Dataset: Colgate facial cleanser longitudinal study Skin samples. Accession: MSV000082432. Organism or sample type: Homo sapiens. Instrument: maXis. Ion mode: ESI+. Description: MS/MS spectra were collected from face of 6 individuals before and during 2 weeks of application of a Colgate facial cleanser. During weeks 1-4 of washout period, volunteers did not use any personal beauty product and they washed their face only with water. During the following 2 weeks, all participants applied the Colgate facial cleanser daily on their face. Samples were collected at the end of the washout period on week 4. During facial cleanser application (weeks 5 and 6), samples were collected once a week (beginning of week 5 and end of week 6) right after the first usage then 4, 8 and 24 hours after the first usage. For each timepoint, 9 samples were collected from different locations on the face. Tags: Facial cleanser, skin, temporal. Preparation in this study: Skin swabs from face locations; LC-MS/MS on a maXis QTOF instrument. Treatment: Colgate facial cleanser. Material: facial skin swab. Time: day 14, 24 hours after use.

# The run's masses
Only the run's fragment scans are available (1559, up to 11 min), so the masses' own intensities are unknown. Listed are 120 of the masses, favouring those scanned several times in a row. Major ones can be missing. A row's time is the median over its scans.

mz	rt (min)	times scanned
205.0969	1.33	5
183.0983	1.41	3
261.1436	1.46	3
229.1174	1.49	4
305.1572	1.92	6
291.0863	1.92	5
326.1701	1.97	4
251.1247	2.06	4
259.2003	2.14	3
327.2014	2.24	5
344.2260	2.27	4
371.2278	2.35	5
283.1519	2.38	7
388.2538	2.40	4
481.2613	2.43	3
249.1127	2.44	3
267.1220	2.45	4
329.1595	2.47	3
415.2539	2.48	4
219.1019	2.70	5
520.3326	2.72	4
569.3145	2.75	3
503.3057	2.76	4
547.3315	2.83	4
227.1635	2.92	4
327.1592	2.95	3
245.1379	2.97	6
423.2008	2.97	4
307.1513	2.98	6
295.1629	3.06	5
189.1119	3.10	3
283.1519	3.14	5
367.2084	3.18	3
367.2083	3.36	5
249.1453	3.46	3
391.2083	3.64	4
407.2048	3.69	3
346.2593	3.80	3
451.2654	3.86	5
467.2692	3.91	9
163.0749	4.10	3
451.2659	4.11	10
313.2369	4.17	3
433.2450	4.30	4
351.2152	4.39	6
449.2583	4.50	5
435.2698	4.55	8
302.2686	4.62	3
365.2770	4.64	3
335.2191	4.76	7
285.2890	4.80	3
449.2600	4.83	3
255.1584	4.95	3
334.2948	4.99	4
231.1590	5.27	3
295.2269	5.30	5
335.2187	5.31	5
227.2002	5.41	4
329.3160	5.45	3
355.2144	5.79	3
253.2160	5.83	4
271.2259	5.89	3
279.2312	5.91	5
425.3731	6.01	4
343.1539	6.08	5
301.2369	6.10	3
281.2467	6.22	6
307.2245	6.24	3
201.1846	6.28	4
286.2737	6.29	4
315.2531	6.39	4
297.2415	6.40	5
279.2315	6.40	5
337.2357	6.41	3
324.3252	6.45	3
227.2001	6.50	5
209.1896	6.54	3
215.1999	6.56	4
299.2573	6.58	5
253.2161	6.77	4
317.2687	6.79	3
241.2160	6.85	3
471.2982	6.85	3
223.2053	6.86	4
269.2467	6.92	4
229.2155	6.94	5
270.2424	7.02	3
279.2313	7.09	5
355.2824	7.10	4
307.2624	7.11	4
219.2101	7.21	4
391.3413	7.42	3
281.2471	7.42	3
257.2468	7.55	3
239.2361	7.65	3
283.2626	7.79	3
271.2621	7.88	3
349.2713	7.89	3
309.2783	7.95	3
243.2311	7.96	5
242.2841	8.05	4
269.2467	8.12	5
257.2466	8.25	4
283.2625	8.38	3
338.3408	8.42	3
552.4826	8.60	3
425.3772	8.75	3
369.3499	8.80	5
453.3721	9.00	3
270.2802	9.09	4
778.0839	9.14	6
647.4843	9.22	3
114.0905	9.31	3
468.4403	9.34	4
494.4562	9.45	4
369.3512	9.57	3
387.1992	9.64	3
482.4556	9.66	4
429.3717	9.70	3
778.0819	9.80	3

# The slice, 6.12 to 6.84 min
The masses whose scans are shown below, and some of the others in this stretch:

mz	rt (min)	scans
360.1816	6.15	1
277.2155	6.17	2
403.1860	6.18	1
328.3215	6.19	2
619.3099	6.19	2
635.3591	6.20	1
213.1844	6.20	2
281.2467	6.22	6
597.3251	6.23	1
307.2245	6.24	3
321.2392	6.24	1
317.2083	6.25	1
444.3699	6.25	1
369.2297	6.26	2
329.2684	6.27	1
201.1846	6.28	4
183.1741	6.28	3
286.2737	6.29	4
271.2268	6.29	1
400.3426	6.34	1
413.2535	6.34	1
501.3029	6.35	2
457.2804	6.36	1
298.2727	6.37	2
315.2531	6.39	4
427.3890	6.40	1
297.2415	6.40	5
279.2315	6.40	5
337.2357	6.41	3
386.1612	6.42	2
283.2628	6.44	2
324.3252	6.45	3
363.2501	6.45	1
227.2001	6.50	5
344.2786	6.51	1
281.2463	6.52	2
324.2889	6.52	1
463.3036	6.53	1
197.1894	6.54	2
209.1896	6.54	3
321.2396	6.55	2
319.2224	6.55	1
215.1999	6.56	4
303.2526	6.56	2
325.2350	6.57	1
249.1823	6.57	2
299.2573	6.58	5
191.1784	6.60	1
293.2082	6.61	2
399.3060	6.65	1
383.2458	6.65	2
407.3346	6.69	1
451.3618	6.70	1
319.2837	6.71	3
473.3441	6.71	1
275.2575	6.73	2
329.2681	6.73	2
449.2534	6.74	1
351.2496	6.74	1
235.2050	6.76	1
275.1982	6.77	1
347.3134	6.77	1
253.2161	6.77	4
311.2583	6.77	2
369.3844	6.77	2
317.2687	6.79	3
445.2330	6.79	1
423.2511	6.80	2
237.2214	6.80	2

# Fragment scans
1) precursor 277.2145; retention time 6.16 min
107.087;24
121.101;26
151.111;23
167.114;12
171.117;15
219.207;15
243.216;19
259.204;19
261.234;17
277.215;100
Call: Precursor loses H2O to 259.204. The ion is C16H30NaO2+. Another ion of the same compound would help confirm this.

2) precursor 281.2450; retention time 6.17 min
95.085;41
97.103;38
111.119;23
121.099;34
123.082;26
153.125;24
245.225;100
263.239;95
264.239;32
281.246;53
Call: Precursor loses 2 H2O to 245.225. The ion is C18H33O2+. This scan alone may not settle the call.

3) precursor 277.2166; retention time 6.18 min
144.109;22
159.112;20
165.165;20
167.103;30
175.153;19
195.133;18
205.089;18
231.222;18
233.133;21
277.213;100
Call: Best ion formula, uncertain: C18H29O2+. This scan alone may not settle the call. Some main peaks are unassigned, so the spectrum may be mixed.

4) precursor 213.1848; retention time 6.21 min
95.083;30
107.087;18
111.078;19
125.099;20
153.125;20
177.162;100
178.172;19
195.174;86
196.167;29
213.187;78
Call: Precursor loses H2O to 195.174. Tentative formulas, best first: C13H25O2+ 0.93. If right, neutral C13H24O2, [M+H]+.

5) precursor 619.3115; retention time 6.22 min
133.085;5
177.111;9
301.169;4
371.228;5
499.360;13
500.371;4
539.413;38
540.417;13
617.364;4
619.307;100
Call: Not annotated.

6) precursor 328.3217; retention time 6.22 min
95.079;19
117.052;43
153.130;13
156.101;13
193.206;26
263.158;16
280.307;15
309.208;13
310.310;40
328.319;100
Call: Precursor loses H2O to 310.310. The ion is C20H42NO2+. This scan alone may not settle the call.

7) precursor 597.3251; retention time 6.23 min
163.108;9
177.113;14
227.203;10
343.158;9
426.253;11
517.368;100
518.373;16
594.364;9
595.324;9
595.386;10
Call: Precursor loses SO3 to 517.368. Tentatively CCCCCCCCCCCCOCCOCCOCCOCCOCCOCCOCCOS(=O)(=O)O or a related isomer (C26H54O11S, [M+Na]+). Confidence 0.63. Likely class: Organic sulfuric acids and derivatives. This scan alone may not settle the call.

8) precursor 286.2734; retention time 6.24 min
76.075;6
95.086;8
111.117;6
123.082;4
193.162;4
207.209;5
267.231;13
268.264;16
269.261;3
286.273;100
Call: Precursor loses H2O to 268.264. C17H36NO2+; most likely C17H35NO2 as [M+H]+. No structure assigned.

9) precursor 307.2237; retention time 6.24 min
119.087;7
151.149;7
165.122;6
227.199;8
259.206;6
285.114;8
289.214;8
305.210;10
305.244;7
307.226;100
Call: Precursor loses H2O to 289.214. The ion is C17H32NaO3+. Another ion of the same compound would help confirm this.

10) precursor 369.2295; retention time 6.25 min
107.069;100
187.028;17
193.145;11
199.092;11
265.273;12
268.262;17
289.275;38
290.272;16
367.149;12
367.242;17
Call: Small ions: 107.069 C4H11O3+.

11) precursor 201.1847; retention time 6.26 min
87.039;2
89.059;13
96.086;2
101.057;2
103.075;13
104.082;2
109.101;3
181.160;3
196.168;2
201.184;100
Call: [M+H]+ of C12H24O2; probably Dodecanoic acid, CCCCCCCCCCCC(=O)O or a near isomer. Confidence 0.72.

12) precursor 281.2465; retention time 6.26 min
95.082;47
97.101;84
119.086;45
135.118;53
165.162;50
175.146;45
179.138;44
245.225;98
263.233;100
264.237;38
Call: Precursor loses 2 H2O to 245.225. Small ions: 97.101 C7H13+.

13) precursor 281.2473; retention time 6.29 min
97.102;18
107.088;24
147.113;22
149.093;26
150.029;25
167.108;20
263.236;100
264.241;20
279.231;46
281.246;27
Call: Precursor loses H2O to 263.236. The ion is C18H33O2+.

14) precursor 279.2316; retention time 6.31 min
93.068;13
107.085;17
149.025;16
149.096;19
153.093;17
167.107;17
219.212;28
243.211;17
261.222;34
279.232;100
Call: Precursor loses H2O to 261.222, 2 H2O to 243.211, C2H4O2 to 219.212. A weak lead: FA 18:3, C18H30O2, [M+H]+. This scan alone may not settle the call. Confidence 0.62.

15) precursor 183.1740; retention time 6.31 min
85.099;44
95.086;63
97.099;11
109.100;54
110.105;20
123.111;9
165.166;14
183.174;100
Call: Comes out with scan 11, and the two masses fit one molecule, C12H24O2, as [M+H]+ there and [M+H-H2O]+ here. That would make the ion C12H23O+.
Chance of each structure for C12H24O2 [M+H-H2O]+:
- 0.23 Dodecanoic acid, CCCCCCCCCCCC(=O)O
- 0.77 other

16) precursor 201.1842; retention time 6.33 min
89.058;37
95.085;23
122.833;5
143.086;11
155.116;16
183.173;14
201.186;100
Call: Precursor loses H2O to 183.173. The ion is C12H25O2+. This scan alone may not settle the call.

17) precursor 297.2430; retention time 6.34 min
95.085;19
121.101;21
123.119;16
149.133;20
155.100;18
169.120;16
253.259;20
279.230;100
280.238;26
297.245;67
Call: Small ions: 149.133 C11H17+, 121.101 C9H13+, 95.085 C7H11+. Tentative formulas, best first: C18H33O3+ 0.91. If right, neutral C18H32O3, [M+H]+.

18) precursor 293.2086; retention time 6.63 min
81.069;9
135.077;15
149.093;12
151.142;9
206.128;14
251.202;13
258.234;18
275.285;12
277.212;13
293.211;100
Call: Best ion formula, uncertain: C18H29O3+. This scan alone may not settle the call.

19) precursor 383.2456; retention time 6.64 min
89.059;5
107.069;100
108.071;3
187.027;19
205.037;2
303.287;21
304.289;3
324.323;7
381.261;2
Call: Precursor loses SO3 to 303.287. [M+H]+ of C18H38O6S; probably 2-(2-tetradecoxyethoxy)ethyl hydrogen sulfate, CCCCCCCCCCCCCCOCCOCCOS(=O)(=O)O or a near isomer. Confidence 0.74.

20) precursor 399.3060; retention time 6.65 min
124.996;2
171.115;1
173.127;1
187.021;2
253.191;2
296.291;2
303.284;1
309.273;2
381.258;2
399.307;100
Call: The ion is C21H44NaO5+. Another ion of the same compound would help confirm this.

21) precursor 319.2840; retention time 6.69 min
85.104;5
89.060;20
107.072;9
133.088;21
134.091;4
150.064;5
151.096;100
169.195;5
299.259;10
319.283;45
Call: C18H39O4+; most likely C18H38O4 as [M+H]+. No structure assigned. This scan alone may not settle the call. Confidence 0.74.

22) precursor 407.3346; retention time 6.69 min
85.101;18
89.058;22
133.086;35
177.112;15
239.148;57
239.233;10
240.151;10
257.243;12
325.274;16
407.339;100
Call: [M+H]+ of C22H46O6; probably Laureth-5, CCCCCCCCCCCCOCCOCCOCCOCCOCCO or a near isomer. Confidence 0.75. Likely class: Organooxygen compounds.
Chance of each structure for C22H46O6 [M+H]+:
- 0.43 Laureth-5, CCCCCCCCCCCCOCCOCCOCCOCCOCCO
- 0.04 CCCCCCC(C)CCCCOCCOCCOCCOCCOCCO
- 0.04 CCCCCCCCCC(C)COCCOCCOCCOCCOCCO
- 0.49 other

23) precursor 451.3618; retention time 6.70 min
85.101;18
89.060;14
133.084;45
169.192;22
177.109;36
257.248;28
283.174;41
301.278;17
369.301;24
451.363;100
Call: C24H51O7+; most likely C24H50O7 as [M+H]+. No structure assigned.

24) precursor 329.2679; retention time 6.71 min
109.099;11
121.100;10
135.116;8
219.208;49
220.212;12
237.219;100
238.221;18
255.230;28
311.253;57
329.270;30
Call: The ion is C19H37O4+. This scan alone may not settle the call.

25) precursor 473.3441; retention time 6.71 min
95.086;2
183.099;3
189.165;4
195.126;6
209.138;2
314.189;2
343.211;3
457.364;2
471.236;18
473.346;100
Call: Appears at about the same time as scan 23, and together they fit one molecule, C24H50O7, as [M+H]+ there and [M+Na]+ here. The ion is then C24H50NaO7+.

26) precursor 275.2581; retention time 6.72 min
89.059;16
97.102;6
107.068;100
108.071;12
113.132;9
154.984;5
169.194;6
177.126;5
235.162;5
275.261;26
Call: Best ion formula, uncertain: C16H35O3+. This scan alone may not settle the call. Some main peaks are unassigned, so the spectrum may be mixed.

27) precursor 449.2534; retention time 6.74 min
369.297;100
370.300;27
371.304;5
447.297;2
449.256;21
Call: Precursor loses SO3 to 369.297. Tentatively 2-[2-(2-tetradecoxyethoxy)ethoxy]ethyl hydrogen sulfate, CCCCCCCCCCCCCCOCCOCCOCCOS(=O)(=O)O or a related isomer (C20H42O7S, [M+Na]+). Confidence 0.67. Likely class: Organic sulfuric acids and derivatives. This scan alone may not settle the call.

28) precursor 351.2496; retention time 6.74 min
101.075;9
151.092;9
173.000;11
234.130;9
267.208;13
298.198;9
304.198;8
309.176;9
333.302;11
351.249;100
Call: The ion is C19H36NaO4+. Another ion of the same compound would help confirm this.

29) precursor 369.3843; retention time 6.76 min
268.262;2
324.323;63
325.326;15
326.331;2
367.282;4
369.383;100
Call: [M+H]+ of C23H48N2O; probably Stearamidopropyl dimethylamine, CCCCCCCCCCCCCCCCCC(=O)NCCCN(C)C or a near isomer. Confidence 0.80. Likely class: Fatty Acyls.

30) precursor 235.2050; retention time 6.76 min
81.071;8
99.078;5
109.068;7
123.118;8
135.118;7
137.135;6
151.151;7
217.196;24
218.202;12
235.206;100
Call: The ion is C16H27O+.

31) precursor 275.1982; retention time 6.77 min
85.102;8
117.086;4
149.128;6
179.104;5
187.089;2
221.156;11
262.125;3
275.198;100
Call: The ion is C16H28NaO2+. Another ion of the same compound would help confirm this.

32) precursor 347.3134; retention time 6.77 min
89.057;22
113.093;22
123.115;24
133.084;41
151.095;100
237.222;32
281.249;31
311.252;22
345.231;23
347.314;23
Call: The ion is C20H43O4+. This scan alone may not settle the call.

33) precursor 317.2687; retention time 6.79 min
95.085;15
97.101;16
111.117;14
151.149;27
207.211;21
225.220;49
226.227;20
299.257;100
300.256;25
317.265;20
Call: Precursor loses H2O to 299.257. Probably MG 15:0, C18H36O4, as [M+H]+. Confidence 0.78.

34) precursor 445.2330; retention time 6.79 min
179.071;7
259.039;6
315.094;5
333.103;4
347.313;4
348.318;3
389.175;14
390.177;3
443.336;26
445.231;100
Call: Best ion formula, uncertain: C20H39NaO7P+.

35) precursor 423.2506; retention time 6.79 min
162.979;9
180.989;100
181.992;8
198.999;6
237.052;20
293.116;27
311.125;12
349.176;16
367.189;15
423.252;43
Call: Precursor loses C4H8 to 367.189. Likely dibutyl 2-dibutoxyphosphorylbutanedioate, CCCCOC(=O)CC(C(=O)OCCCC)P(=O)(OCCCC)OCCCC (C20H39O7P, [M+H]+). Confidence 0.75.
Chance of each structure for C20H39O7P [M+H]+:
- 0.75 dibutyl 2-dibutoxyphosphorylbutanedioate, CCCCOC(=O)CC(C(=O)OCCCC)P(=O)(OCCCC)OCCCC
- 0.25 other

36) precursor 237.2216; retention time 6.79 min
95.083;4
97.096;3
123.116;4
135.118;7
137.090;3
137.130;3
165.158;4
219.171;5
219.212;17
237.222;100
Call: Precursor loses H2O to 219.212. The ion is C16H29O+.

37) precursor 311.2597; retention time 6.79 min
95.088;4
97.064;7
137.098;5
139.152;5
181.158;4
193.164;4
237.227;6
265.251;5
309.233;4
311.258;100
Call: Best ion formula, uncertain: C19H35O3+. This scan alone may not settle the call.

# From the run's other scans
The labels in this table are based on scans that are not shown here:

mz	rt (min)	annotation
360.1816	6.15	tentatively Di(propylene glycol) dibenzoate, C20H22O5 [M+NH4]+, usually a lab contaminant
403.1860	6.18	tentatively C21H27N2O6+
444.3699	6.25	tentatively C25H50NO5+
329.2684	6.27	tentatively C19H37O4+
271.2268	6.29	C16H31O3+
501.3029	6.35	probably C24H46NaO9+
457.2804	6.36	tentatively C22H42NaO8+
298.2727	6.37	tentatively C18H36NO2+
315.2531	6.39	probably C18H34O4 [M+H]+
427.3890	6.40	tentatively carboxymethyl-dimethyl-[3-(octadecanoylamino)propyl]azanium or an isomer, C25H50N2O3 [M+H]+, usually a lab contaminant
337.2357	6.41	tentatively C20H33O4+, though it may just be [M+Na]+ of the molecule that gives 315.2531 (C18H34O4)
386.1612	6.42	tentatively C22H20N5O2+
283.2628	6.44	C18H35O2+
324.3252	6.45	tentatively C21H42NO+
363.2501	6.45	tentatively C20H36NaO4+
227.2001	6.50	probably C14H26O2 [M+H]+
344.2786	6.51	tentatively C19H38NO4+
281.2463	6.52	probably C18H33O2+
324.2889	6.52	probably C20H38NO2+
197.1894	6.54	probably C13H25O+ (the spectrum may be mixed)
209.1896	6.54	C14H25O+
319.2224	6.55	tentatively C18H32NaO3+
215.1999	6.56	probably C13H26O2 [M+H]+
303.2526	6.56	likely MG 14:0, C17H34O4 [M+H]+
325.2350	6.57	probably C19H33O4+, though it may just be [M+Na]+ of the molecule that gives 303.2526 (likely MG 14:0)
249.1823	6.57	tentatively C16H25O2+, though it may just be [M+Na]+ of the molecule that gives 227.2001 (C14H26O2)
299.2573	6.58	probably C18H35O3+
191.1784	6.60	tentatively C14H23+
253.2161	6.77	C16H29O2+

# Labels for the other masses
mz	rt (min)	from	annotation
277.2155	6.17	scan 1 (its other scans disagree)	probably C16H30NaO2+
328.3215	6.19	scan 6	probably C20H42NO2+
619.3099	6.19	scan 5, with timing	probably [M+2Na-H]+ of the molecule that gives 597.3251 (tentatively CCCCCCCCCCCCOCCOCCOCCOCCOCCOCCOCCOS(=O)(=O)O or an isomer), usually a lab contaminant
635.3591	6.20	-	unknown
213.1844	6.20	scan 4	unknown
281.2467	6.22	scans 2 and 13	probably C18H33O2+
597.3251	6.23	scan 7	tentatively CCCCCCCCCCCCOCCOCCOCCOCCOCCOCCOCCOS(=O)(=O)O or an isomer, C26H54O11S [M+Na]+, usually a lab contaminant
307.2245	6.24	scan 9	probably C17H32NaO3+
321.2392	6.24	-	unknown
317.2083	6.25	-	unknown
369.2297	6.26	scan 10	unknown
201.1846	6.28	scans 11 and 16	likely Dodecanoic acid or an isomer, C12H24O2 [M+H]+
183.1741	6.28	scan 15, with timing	probably [M+H-H2O]+ of the molecule that gives 201.1846 (likely Dodecanoic acid or an isomer)
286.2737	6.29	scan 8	probably C17H35NO2 [M+H]+
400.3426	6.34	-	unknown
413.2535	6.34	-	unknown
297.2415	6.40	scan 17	unknown
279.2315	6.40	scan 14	tentatively FA 18:3, C18H30O2 [M+H]+
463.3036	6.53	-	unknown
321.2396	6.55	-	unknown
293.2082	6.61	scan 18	tentatively C18H29O3+
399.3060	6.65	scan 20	probably C21H44NaO5+
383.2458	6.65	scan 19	likely 2-(2-tetradecoxyethoxy)ethyl hydrogen sulfate or an isomer, C18H38O6S [M+H]+, usually a lab contaminant
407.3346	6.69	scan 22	likely Laureth-5 or an isomer, C22H46O6 [M+H]+, usually a lab contaminant
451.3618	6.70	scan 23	probably C24H50O7 [M+H]+
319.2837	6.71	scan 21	probably C18H38O4 [M+H]+
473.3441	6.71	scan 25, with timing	probably [M+Na]+ of the molecule that gives 451.3618 (C24H50O7)
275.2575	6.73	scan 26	tentatively C16H35O3+ (the spectrum may be mixed)
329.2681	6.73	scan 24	probably C19H37O4+
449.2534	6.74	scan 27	tentatively 2-[2-(2-tetradecoxyethoxy)ethoxy]ethyl hydrogen sulfate or an isomer, C20H42O7S [M+Na]+, usually a lab contaminant
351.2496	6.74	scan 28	probably C19H36NaO4+
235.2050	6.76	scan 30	probably C16H27O+
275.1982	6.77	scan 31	probably C16H28NaO2+
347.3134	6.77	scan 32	probably C20H43O4+
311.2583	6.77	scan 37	tentatively C19H35O3+, in a PEG-type series, so probably a contaminant
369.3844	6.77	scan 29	likely Stearamidopropyl dimethylamine or an isomer, C23H48N2O [M+H]+, usually a lab contaminant
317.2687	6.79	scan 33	likely MG 15:0, C18H36O4 [M+H]+
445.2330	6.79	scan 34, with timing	probably [M+Na]+ of the molecule that gives 423.2511 (likely dibutyl 2-dibutoxyphosphorylbutanedioate), usually a lab contaminant
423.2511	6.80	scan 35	likely dibutyl 2-dibutoxyphosphorylbutanedioate, C20H39O7P [M+H]+, usually a lab contaminant
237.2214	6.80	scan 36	probably C16H29O+

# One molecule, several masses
- At 6.23 min, 2 masses probably come from one molecule, tentatively CCCCCCCCCCCCOCCOCCOCCOCCOCCOCCOCCOS(=O)(=O)O or an isomer (C26H54O11S), usually a lab contaminant: 597.3251 [M+Na]+ and 619.3099 [M+2Na-H]+.
- At 6.28 min, 2 masses probably come from one molecule, likely Dodecanoic acid or an isomer (C12H24O2): 201.1846 [M+H]+ and 183.1741 [M+H-H2O]+.
- At 6.70 min, 2 masses probably come from one molecule, C24H50O7: 451.3618 [M+H]+ and 473.3441 [M+Na]+.
- At 6.80 min, 2 masses probably come from one molecule, likely dibutyl 2-dibutoxyphosphorylbutanedioate (C20H39O7P), usually a lab contaminant: 423.2511 [M+H]+ and 445.2330 [M+Na]+.